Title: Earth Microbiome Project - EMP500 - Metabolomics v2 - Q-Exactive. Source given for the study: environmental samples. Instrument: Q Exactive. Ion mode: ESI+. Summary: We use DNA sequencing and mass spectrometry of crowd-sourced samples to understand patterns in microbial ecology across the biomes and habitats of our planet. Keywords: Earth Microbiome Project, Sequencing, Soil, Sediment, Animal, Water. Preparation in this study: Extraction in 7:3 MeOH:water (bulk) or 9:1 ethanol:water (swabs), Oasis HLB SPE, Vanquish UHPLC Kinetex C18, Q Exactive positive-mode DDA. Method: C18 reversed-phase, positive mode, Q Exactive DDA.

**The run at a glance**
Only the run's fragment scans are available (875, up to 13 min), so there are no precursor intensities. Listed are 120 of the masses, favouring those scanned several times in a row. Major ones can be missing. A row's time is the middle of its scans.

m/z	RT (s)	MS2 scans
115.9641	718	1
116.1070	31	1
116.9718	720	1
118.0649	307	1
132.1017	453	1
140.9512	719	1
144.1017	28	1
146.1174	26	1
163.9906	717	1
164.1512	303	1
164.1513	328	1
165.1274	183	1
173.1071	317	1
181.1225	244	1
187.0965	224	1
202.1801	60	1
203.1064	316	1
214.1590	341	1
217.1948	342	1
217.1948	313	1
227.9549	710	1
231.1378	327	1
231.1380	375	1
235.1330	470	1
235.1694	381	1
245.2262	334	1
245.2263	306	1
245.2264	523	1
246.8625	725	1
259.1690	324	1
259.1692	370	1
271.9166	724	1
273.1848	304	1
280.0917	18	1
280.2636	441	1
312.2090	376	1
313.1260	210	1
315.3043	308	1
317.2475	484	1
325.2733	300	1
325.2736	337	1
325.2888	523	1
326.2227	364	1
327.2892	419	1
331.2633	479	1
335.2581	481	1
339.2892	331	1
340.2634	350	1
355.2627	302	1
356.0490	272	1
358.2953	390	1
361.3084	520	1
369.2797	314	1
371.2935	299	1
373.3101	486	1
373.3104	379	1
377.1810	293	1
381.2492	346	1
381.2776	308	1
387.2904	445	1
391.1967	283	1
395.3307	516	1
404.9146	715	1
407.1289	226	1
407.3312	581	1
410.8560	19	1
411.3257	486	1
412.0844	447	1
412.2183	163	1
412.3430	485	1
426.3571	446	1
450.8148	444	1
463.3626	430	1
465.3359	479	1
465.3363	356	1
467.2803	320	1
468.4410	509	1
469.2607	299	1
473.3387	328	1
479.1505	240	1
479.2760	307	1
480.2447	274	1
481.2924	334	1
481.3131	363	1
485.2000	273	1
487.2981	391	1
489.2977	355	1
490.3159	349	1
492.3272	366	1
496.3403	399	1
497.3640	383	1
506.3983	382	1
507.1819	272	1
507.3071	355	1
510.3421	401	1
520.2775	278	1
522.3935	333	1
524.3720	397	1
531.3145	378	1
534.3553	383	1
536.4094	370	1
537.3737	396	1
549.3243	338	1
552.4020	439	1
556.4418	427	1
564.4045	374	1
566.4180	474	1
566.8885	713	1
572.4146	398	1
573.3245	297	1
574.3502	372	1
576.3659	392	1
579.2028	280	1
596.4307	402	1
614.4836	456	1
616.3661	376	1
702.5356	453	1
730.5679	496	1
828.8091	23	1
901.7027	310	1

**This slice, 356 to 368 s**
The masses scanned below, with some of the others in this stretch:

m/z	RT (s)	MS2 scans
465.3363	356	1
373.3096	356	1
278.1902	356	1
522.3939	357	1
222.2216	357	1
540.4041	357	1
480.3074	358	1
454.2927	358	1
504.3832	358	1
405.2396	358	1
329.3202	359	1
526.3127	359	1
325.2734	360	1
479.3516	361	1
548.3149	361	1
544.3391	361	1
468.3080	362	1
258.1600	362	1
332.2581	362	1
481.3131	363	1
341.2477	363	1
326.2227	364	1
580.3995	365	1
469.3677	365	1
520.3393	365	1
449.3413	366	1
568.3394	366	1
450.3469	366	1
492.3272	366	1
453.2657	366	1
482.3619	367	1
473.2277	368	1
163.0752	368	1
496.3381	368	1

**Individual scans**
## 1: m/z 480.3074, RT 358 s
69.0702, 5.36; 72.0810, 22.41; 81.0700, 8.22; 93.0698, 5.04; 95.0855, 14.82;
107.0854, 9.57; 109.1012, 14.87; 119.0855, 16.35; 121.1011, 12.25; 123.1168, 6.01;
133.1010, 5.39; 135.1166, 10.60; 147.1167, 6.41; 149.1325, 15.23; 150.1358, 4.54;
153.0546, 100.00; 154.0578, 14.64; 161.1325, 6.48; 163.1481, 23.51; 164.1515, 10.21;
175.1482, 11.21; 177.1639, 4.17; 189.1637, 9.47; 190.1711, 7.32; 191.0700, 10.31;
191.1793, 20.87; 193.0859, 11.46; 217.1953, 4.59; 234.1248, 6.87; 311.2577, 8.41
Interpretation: Likely formula C23H46NO7P ([M+H]+, ion C23H47NO7P+). This scan alone may not settle the call. Confidence 0.80.
Fragment ions:
  69.0702 = C5H9+
  72.0810 = C4H10N+
  81.0700 = C6H9+
  93.0698 = C7H9+
  95.0855 = C7H11+
  107.0854 = C8H11+
  109.1012 = C8H13+
  119.0855 = C9H11+
  123.1168 = C9H15+
  133.1010 = C10H13+
  147.1167 = C11H15+
  149.1325 = C11H17+
  153.0546 = C8H9O3+
  161.1325 = C12H17+
  163.1481 = C12H19+
  175.1482 = C13H19+
  177.1639 = C13H21+
  189.1637 = C14H21+
  191.0700 = C11H11O3+
  191.1793 = C14H23+
  193.0859 = C11H13O3+
  217.1953 = C16H25+
  234.1248 = C10H21NO3P+
  311.2577 = C19H35O3+
Chance of each structure for C23H46NO7P [M+H]+:
  CCCCCCCC=CCCCCCCCC(=O)OCC(O)COP(=O)(O)OCCNC (in silico) 0.08
  other 0.92

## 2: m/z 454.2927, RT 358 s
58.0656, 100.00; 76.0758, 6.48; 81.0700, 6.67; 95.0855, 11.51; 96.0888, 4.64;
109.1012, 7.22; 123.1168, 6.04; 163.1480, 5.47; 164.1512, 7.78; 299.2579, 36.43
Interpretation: Likely the lipid LPE 16:0 (C21H44NO7P, [M+H]+). This scan alone may not settle the call. Confidence 0.75.
Fragment ions:
  58.0656 = C3H8N+
  76.0758 = C3H10NO+
  81.0700 = C6H9+
  95.0855 = C7H11+
  109.1012 = C8H13+
  123.1168 = C9H15+
  163.1480 = C12H19+
  299.2579 = C18H35O3+

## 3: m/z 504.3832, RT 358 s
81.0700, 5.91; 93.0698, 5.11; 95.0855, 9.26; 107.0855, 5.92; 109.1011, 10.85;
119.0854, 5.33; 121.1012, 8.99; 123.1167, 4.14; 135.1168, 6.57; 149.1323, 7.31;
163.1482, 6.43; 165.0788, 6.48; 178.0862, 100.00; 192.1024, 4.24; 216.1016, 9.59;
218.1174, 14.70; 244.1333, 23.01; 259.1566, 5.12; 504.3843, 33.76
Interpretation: Ranked ion formulas (unconfirmed): C34H50NO2+ 0.84. Assuming C34H50NO2+: fragments: 244.1333 C15H18NO2+, 218.1174 C13H16NO2+, 216.1016 C13H14NO2+, 192.1024 C11H14NO2+, 178.0862 C10H12NO2+, 163.1482 C12H19+, 149.1323 C11H17+, 123.1167 C9H15+, 119.0854 C9H11+, 109.1011 C8H13+, 107.0855 C8H11+, 95.0855 C7H11+, 93.0698 C7H9+, 81.0700 C6H9+. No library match.

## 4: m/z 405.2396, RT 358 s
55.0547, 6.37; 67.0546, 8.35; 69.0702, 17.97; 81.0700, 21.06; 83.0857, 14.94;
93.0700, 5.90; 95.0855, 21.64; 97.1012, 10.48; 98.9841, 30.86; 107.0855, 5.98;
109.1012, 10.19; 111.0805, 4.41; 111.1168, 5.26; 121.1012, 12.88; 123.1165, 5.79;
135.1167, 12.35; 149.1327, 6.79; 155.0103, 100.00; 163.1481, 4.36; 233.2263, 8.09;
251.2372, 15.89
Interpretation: Tentative composition C20H38O6P+. Confidence 0.59.
Fragment ions:
  55.0547 = C4H7+
  67.0546 = C5H7+
  69.0702 = C5H9+
  81.0700 = C6H9+
  83.0857 = C6H11+
  93.0700 = C7H9+
  95.0855 = C7H11+
  97.1012 = C7H13+
  98.9841 = H4O4P+
  107.0855 = C8H11+
  109.1012 = C8H13+
  111.0805 = C7H11O+
  111.1168 = C8H15+
  123.1165 = C9H15+
  149.1327 = C11H17+
  155.0103 = C3H8O5P+
  163.1481 = C12H19+
  233.2263 = C17H29+
  251.2372 = C17H31O+

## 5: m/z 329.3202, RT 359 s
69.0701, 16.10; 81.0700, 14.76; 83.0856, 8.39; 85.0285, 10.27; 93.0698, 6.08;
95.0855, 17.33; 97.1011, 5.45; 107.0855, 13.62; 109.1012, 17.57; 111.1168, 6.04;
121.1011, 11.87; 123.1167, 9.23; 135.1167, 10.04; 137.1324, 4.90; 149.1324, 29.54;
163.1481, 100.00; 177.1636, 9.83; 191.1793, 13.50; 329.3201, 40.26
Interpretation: The ion is C24H41+. Confidence 0.97.
Fragment ions:
  69.0701 = C5H9+
  81.0700 = C6H9+
  83.0856 = C6H11+
  93.0698 = C7H9+
  95.0855 = C7H11+
  97.1011 = C7H13+
  107.0855 = C8H11+
  109.1012 = C8H13+
  111.1168 = C8H15+
  123.1167 = C9H15+
  137.1324 = C10H17+
  149.1324 = C11H17+
  163.1481 = C12H19+
  177.1636 = C13H21+
  191.1793 = C14H23+
  329.3201 = precursor

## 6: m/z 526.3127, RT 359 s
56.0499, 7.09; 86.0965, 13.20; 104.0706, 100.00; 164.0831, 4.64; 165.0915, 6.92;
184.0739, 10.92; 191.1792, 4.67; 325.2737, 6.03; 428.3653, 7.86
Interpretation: By mass alone: 165.0915 C10H13O2+, 104.0706 C4H10NO2+, 86.0965 C5H12N+, 56.0499 C3H6N+. Ranked ion formulas (unconfirmed): C24H49NO9P+ 0.35. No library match.

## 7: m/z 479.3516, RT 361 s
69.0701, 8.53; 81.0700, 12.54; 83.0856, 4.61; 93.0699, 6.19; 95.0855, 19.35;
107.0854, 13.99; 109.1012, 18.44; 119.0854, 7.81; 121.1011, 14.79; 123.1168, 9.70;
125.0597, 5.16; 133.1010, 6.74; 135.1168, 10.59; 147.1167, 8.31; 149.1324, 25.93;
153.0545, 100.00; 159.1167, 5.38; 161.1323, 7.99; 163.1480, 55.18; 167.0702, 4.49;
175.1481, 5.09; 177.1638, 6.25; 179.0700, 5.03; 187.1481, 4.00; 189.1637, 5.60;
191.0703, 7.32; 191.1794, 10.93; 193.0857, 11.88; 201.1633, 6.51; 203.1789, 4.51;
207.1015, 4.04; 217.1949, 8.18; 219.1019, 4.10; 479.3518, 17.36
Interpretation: The ion is C32H47O3+. Confidence 0.99.
Fragment ions:
  69.0701 = C5H9+
  81.0700 = C6H9+
  83.0856 = C6H11+
  93.0699 = C7H9+
  95.0855 = C7H11+
  107.0854 = C8H11+
  109.1012 = C8H13+
  119.0854 = C9H11+
  123.1168 = C9H15+
  125.0597 = C7H9O2+
  133.1010 = C10H13+
  147.1167 = C11H15+
  149.1324 = C11H17+
  153.0545 = C8H9O3+
  159.1167 = C12H15+
  161.1323 = C12H17+
  163.1480 = C12H19+
  167.0702 = C9H11O3+
  175.1481 = C13H19+
  177.1638 = C13H21+
  179.0700 = C10H11O3+
  187.1481 = C14H19+
  189.1637 = C14H21+
  191.0703 = C11H11O3+
  191.1794 = C14H23+
  193.0857 = C11H13O3+
  201.1633 = C15H21+
  203.1789 = C15H23+
  207.1015 = C12H15O3+
  217.1949 = C16H25+
  219.1019 = C13H15O3+
  479.3518 = precursor

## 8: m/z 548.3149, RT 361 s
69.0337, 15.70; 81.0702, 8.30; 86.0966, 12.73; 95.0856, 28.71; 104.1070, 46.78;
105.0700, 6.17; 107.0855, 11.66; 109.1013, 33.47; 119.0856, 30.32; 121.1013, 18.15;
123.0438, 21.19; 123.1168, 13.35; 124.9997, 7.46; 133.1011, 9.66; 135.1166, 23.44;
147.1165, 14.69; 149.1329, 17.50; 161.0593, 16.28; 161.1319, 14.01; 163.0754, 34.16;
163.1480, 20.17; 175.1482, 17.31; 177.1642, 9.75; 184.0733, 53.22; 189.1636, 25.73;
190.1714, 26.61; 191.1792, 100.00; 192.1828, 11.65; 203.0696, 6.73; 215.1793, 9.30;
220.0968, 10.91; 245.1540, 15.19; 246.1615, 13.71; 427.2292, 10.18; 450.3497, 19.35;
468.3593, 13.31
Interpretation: Neutral losses: SO3 to 468.3593. By mass alone: 163.1480 C12H19+, 161.1319 C12H17+, 149.1329 C11H17+, 147.1165 C11H15+, 133.1011 C10H13+, 123.1168 C9H15+, 123.0438 C7H7O2+, 119.0856 C9H11+, 109.1013 C8H13+, 107.0855 C8H11+, 105.0700 C8H9+, 104.1070 C5H14NO+, 95.0856 C7H11+, 86.0966 C5H12N+, 81.0702 C6H9+, 69.0337 C4H5O+. Possible markers: 104.1070 (choline). Ranked ion formulas (unconfirmed): C29H46N3O5S+ 0.14; C30H47NO6P+ 0.13. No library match.

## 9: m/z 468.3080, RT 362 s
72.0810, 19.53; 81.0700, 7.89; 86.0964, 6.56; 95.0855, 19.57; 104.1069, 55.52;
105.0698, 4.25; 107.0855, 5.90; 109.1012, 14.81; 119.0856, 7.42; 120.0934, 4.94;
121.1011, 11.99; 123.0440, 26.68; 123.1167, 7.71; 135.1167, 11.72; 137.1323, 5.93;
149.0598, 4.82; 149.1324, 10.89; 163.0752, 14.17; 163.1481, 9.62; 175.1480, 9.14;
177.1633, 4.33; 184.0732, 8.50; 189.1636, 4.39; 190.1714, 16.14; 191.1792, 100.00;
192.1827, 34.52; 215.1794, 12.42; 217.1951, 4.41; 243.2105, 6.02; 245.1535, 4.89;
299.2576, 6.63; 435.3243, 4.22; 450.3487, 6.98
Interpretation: Tentative composition C22H47NO7P+. This scan alone may not settle the call. Confidence 0.68.
Fragment ions:
  72.0810 = C4H10N+
  81.0700 = C6H9+
  86.0964 = C5H12N+
  95.0855 = C7H11+
  104.1069 = C5H14NO+
  105.0698 = C8H9+
  107.0855 = C8H11+
  109.1012 = C8H13+
  119.0856 = C9H11+
  123.0440 = C7H7O2+
  123.1167 = C9H15+
  137.1323 = C10H17+
  149.0598 = C9H9O2+
  149.1324 = C11H17+
  163.0752 = C10H11O2+
  163.1481 = C12H19+
  175.1480 = C13H19+
  177.1633 = C13H21+
  184.0732 = C5H15NO4P+
  189.1636 = C14H21+
  191.1792 = C14H23+
  215.1794 = C16H23+
  217.1951 = C16H25+
  243.2105 = C18H27+
  245.1535 = C16H21O2+
  299.2576 = C18H35O3+

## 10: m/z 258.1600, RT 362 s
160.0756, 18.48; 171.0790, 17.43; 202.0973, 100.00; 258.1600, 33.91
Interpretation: Likely formula C15H19N3O ([M+H]+, ion C15H20N3O+). Confidence 0.90.
Fragment ions:
  160.0756 = C10H10NO+ (loss of C5H10N2)
  171.0790 = C10H9N3+•
  202.0973 = C11H12N3O+ (loss of C4H8)
  258.1600 = precursor

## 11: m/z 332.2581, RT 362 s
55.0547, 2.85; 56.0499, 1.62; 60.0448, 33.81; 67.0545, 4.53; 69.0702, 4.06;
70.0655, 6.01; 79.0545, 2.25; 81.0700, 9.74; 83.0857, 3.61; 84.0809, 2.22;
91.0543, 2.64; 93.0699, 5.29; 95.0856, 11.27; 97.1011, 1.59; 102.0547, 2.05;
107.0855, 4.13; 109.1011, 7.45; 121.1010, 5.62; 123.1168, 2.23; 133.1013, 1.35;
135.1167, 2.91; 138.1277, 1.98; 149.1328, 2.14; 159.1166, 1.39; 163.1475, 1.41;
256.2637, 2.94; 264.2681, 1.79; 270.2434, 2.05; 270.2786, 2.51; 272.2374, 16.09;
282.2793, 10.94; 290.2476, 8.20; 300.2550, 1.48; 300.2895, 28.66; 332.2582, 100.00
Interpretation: Tentative composition C21H34NO2+. Another ion of the same compound would help confirm this. Confidence 0.54.
Fragment ions:
  55.0547 = C4H7+
  56.0499 = C3H6N+
  60.0448 = C2H6NO+
  67.0545 = C5H7+
  69.0702 = C5H9+
  70.0655 = C4H8N+
  79.0545 = C6H7+
  81.0700 = C6H9+
  83.0857 = C6H11+
  84.0809 = C5H10N+
  91.0543 = C7H7+
  93.0699 = C7H9+
  95.0856 = C7H11+
  97.1011 = C7H13+
  102.0547 = C4H8NO2+
  107.0855 = C8H11+
  109.1011 = C8H13+
  123.1168 = C9H15+
  133.1013 = C10H13+
  138.1277 = C9H16N+
  149.1328 = C11H17+
  159.1166 = C12H15+
  163.1475 = C12H19+
  272.2374 = C19H30N+ (loss of C2H4O2)
  290.2476 = C19H32NO+ (loss of C2H2O)
  332.2582 = precursor

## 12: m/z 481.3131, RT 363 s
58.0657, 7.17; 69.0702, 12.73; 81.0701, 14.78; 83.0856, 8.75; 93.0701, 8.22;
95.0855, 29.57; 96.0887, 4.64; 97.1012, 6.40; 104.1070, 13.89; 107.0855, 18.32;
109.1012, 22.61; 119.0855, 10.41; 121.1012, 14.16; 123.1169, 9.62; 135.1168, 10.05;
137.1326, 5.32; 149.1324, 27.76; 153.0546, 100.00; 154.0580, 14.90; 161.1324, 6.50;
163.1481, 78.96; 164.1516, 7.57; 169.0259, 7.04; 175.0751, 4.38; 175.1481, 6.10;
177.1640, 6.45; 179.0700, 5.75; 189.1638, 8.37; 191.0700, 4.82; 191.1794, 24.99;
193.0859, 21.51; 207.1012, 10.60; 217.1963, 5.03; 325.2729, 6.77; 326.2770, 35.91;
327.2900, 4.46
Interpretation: By mass alone: 163.1481 C12H19+, 161.1324 C12H17+, 153.0546 C8H9O3+, 149.1324 C11H17+, 137.1326 C10H17+, 123.1169 C9H15+, 119.0855 C9H11+, 109.1012 C8H13+, 107.0855 C8H11+, 104.1070 C5H14NO+, 97.1012 C7H13+, 95.0855 C7H11+, 93.0701 C7H9+, 83.0856 C6H11+, 81.0701 C6H9+, 69.0702 C5H9+, 58.0657 C3H8N+. Formula: undetermined. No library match.

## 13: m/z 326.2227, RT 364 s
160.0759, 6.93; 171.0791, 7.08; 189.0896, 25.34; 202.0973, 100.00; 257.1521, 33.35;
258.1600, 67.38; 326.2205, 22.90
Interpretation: Likely formula C20H27N3O ([M+H]+, ion C20H28N3O+). Confidence 0.82.
Fragment ions:
  160.0759 = C10H10NO+
  189.0896 = C10H11N3O+•
  202.0973 = C11H12N3O+
  257.1521 = C15H19N3O+•
  258.1600 = C15H20N3O+ (loss of C5H8)
  326.2205 = precursor

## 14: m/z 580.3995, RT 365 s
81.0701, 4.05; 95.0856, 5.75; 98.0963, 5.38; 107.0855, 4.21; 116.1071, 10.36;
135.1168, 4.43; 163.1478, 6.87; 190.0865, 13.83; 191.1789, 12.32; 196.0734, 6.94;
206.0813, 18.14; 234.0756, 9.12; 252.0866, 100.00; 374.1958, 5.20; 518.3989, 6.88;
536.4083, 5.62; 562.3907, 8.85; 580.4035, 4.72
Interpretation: Precursor ion composition C36H54NO5+; no structure assigned.
Fragment ions:
  81.0701 = C6H9+
  95.0856 = C7H11+
  98.0963 = C6H12N+
  107.0855 = C8H11+
  116.1071 = C6H14NO+
  163.1478 = C12H19+
  190.0865 = C11H12NO2+
  191.1789 = C14H23+
  206.0813 = C11H12NO3+
  234.0756 = C12H12NO4+
  252.0866 = C12H14NO5+
  374.1958 = C21H28NO5+
  518.3989 = C35H52NO2+ (loss of CH2O3)
  536.4083 = C35H54NO3+ (loss of CO2)
  562.3907 = C36H52NO4+ (loss of H2O)
  580.4035 = precursor

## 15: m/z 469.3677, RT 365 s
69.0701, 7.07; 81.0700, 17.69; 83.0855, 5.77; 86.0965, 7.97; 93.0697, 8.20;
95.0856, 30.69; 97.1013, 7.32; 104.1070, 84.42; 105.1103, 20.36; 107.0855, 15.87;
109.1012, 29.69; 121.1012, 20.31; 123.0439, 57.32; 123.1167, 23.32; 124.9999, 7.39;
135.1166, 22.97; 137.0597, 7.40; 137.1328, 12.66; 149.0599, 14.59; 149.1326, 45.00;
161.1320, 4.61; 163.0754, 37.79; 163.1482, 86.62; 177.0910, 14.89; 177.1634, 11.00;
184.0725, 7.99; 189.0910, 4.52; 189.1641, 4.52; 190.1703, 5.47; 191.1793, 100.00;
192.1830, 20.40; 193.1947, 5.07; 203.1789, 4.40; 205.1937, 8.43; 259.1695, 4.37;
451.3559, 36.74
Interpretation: Likely formula C31H48O3 ([M+H]+, ion C31H49O3+). Confidence 0.78.
Fragment ions:
  69.0701 = C5H9+
  81.0700 = C6H9+
  83.0855 = C6H11+
  93.0697 = C7H9+
  95.0856 = C7H11+
  97.1013 = C7H13+
  107.0855 = C8H11+
  109.1012 = C8H13+
  123.0439 = C7H7O2+
  123.1167 = C9H15+
  137.0597 = C8H9O2+
  137.1328 = C10H17+
  149.0599 = C9H9O2+
  149.1326 = C11H17+
  161.1320 = C12H17+
  163.0754 = C10H11O2+
  163.1482 = C12H19+
  177.0910 = C11H13O2+
  177.1634 = C13H21+
  189.0910 = C12H13O2+
  189.1641 = C14H21+
  191.1793 = C14H23+
  193.1947 = C14H25+
  203.1789 = C15H23+
  259.1695 = C17H23O2+
  451.3559 = C31H47O2+ (loss of H2O)
Chance of each structure for C31H48O3 [M+H]+:
  CC(=CCc1cc(O)ccc1O)CCCC(C)C(O)CC1C(C)=CCC2C(C)(C)CCCC12C 0.21
  CC(C)=CCCC(C)=CCCC(C)=CCCC(C)=CCCC(C)(O)CCc1cccc(O)c1O 0.06
  CC(C)=CCCC(C)=CCCC(C)=CCCC(C)=CCCC(C)(O)CCc1ccc(O)c(O)c1 0.04
  other 0.69

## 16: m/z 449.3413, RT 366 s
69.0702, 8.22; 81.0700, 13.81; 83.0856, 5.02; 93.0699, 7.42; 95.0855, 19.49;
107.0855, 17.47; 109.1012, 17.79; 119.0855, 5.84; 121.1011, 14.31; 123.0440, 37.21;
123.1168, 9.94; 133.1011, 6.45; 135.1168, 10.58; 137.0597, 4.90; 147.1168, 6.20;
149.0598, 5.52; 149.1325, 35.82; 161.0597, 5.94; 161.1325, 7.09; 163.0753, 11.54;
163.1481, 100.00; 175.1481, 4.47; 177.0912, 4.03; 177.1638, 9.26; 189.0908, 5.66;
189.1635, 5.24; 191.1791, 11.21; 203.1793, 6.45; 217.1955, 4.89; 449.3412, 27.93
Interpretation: Tentative composition C31H45O2+. Confidence 0.89.
Fragment ions:
  69.0702 = C5H9+
  81.0700 = C6H9+
  83.0856 = C6H11+
  93.0699 = C7H9+
  95.0855 = C7H11+
  107.0855 = C8H11+
  109.1012 = C8H13+
  119.0855 = C9H11+
  123.0440 = C7H7O2+
  123.1168 = C9H15+
  133.1011 = C10H13+
  137.0597 = C8H9O2+
  147.1168 = C11H15+
  149.0598 = C9H9O2+
  149.1325 = C11H17+
  161.0597 = C10H9O2+
  161.1325 = C12H17+
  163.0753 = C10H11O2+
  163.1481 = C12H19+
  175.1481 = C13H19+
  177.0912 = C11H13O2+
  177.1638 = C13H21+
  189.0908 = C12H13O2+
  189.1635 = C14H21+
  191.1791 = C14H23+
  203.1793 = C15H23+
  217.1955 = C16H25+
  449.3412 = precursor

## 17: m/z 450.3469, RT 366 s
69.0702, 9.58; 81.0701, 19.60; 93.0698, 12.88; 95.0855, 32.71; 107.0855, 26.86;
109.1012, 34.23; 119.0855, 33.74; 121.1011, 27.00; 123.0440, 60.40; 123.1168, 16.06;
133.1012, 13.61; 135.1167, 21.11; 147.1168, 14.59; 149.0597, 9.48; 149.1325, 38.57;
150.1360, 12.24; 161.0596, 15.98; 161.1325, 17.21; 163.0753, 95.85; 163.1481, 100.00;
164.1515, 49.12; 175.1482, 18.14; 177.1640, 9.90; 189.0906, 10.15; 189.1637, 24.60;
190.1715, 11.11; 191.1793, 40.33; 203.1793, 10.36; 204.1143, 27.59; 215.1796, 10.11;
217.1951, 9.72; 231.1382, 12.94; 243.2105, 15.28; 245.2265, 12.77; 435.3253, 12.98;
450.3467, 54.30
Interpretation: Tentative composition C31H45O2+. The selected precursor is its M+1 isotope peak. Confidence 0.51.

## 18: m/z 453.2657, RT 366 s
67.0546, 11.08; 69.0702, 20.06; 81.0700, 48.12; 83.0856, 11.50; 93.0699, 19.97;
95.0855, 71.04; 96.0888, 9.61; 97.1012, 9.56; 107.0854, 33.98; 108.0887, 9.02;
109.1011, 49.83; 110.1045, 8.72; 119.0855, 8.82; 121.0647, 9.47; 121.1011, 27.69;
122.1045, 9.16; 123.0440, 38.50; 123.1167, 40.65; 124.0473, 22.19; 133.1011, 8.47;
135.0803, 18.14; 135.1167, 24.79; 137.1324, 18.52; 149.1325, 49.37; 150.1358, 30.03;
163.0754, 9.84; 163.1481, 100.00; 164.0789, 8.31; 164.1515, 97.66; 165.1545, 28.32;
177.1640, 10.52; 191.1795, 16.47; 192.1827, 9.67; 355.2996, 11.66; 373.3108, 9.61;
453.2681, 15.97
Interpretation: By mass alone: 163.1481 C12H19+, 149.1325 C11H17+, 137.1324 C10H17+, 135.0803 C9H11O+, 133.1011 C10H13+, 123.1167 C9H15+, 123.0440 C7H7O2+, 121.0647 C8H9O+, 119.0855 C9H11+, 109.1011 C8H13+, 107.0854 C8H11+, 97.1012 C7H13+, 95.0855 C7H11+, 93.0699 C7H9+, 83.0856 C6H11+, 81.0700 C6H9+, 69.0702 C5H9+, 67.0546 C5H7+. Formula: undetermined. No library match.

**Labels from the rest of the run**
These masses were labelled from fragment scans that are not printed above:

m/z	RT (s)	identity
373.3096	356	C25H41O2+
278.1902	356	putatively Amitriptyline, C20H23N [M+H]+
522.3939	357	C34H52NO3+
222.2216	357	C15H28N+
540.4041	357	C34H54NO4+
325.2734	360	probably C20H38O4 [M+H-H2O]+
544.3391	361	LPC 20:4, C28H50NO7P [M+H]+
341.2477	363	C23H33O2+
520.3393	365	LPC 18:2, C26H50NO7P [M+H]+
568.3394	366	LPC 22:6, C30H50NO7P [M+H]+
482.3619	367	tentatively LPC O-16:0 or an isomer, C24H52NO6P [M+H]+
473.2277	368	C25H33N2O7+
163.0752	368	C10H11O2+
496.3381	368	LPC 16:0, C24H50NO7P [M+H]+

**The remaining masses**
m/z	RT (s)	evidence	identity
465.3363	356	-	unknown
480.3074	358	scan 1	probably C23H46NO7P [M+H]+
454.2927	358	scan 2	likely LPE 16:0, C21H44NO7P [M+H]+
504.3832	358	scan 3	unknown
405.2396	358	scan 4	tentatively C20H38O6P+
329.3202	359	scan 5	C24H41+
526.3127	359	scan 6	unknown
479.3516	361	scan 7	C32H47O3+
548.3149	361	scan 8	unknown
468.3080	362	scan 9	tentatively C22H47NO7P+
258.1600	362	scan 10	probably C15H19N3O [M+H]+
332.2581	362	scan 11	tentatively C21H34NO2+
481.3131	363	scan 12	unknown
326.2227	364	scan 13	probably C20H27N3O [M+H]+
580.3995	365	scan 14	C36H54NO5+
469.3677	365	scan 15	probably C31H48O3 [M+H]+
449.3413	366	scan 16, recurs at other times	tentatively C31H45O2+ (perhaps background, or a peak's tail)
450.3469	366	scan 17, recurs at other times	perhaps an isotope peak of C31H45O2+ (perhaps background, or a peak's tail)
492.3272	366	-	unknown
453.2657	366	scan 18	unknown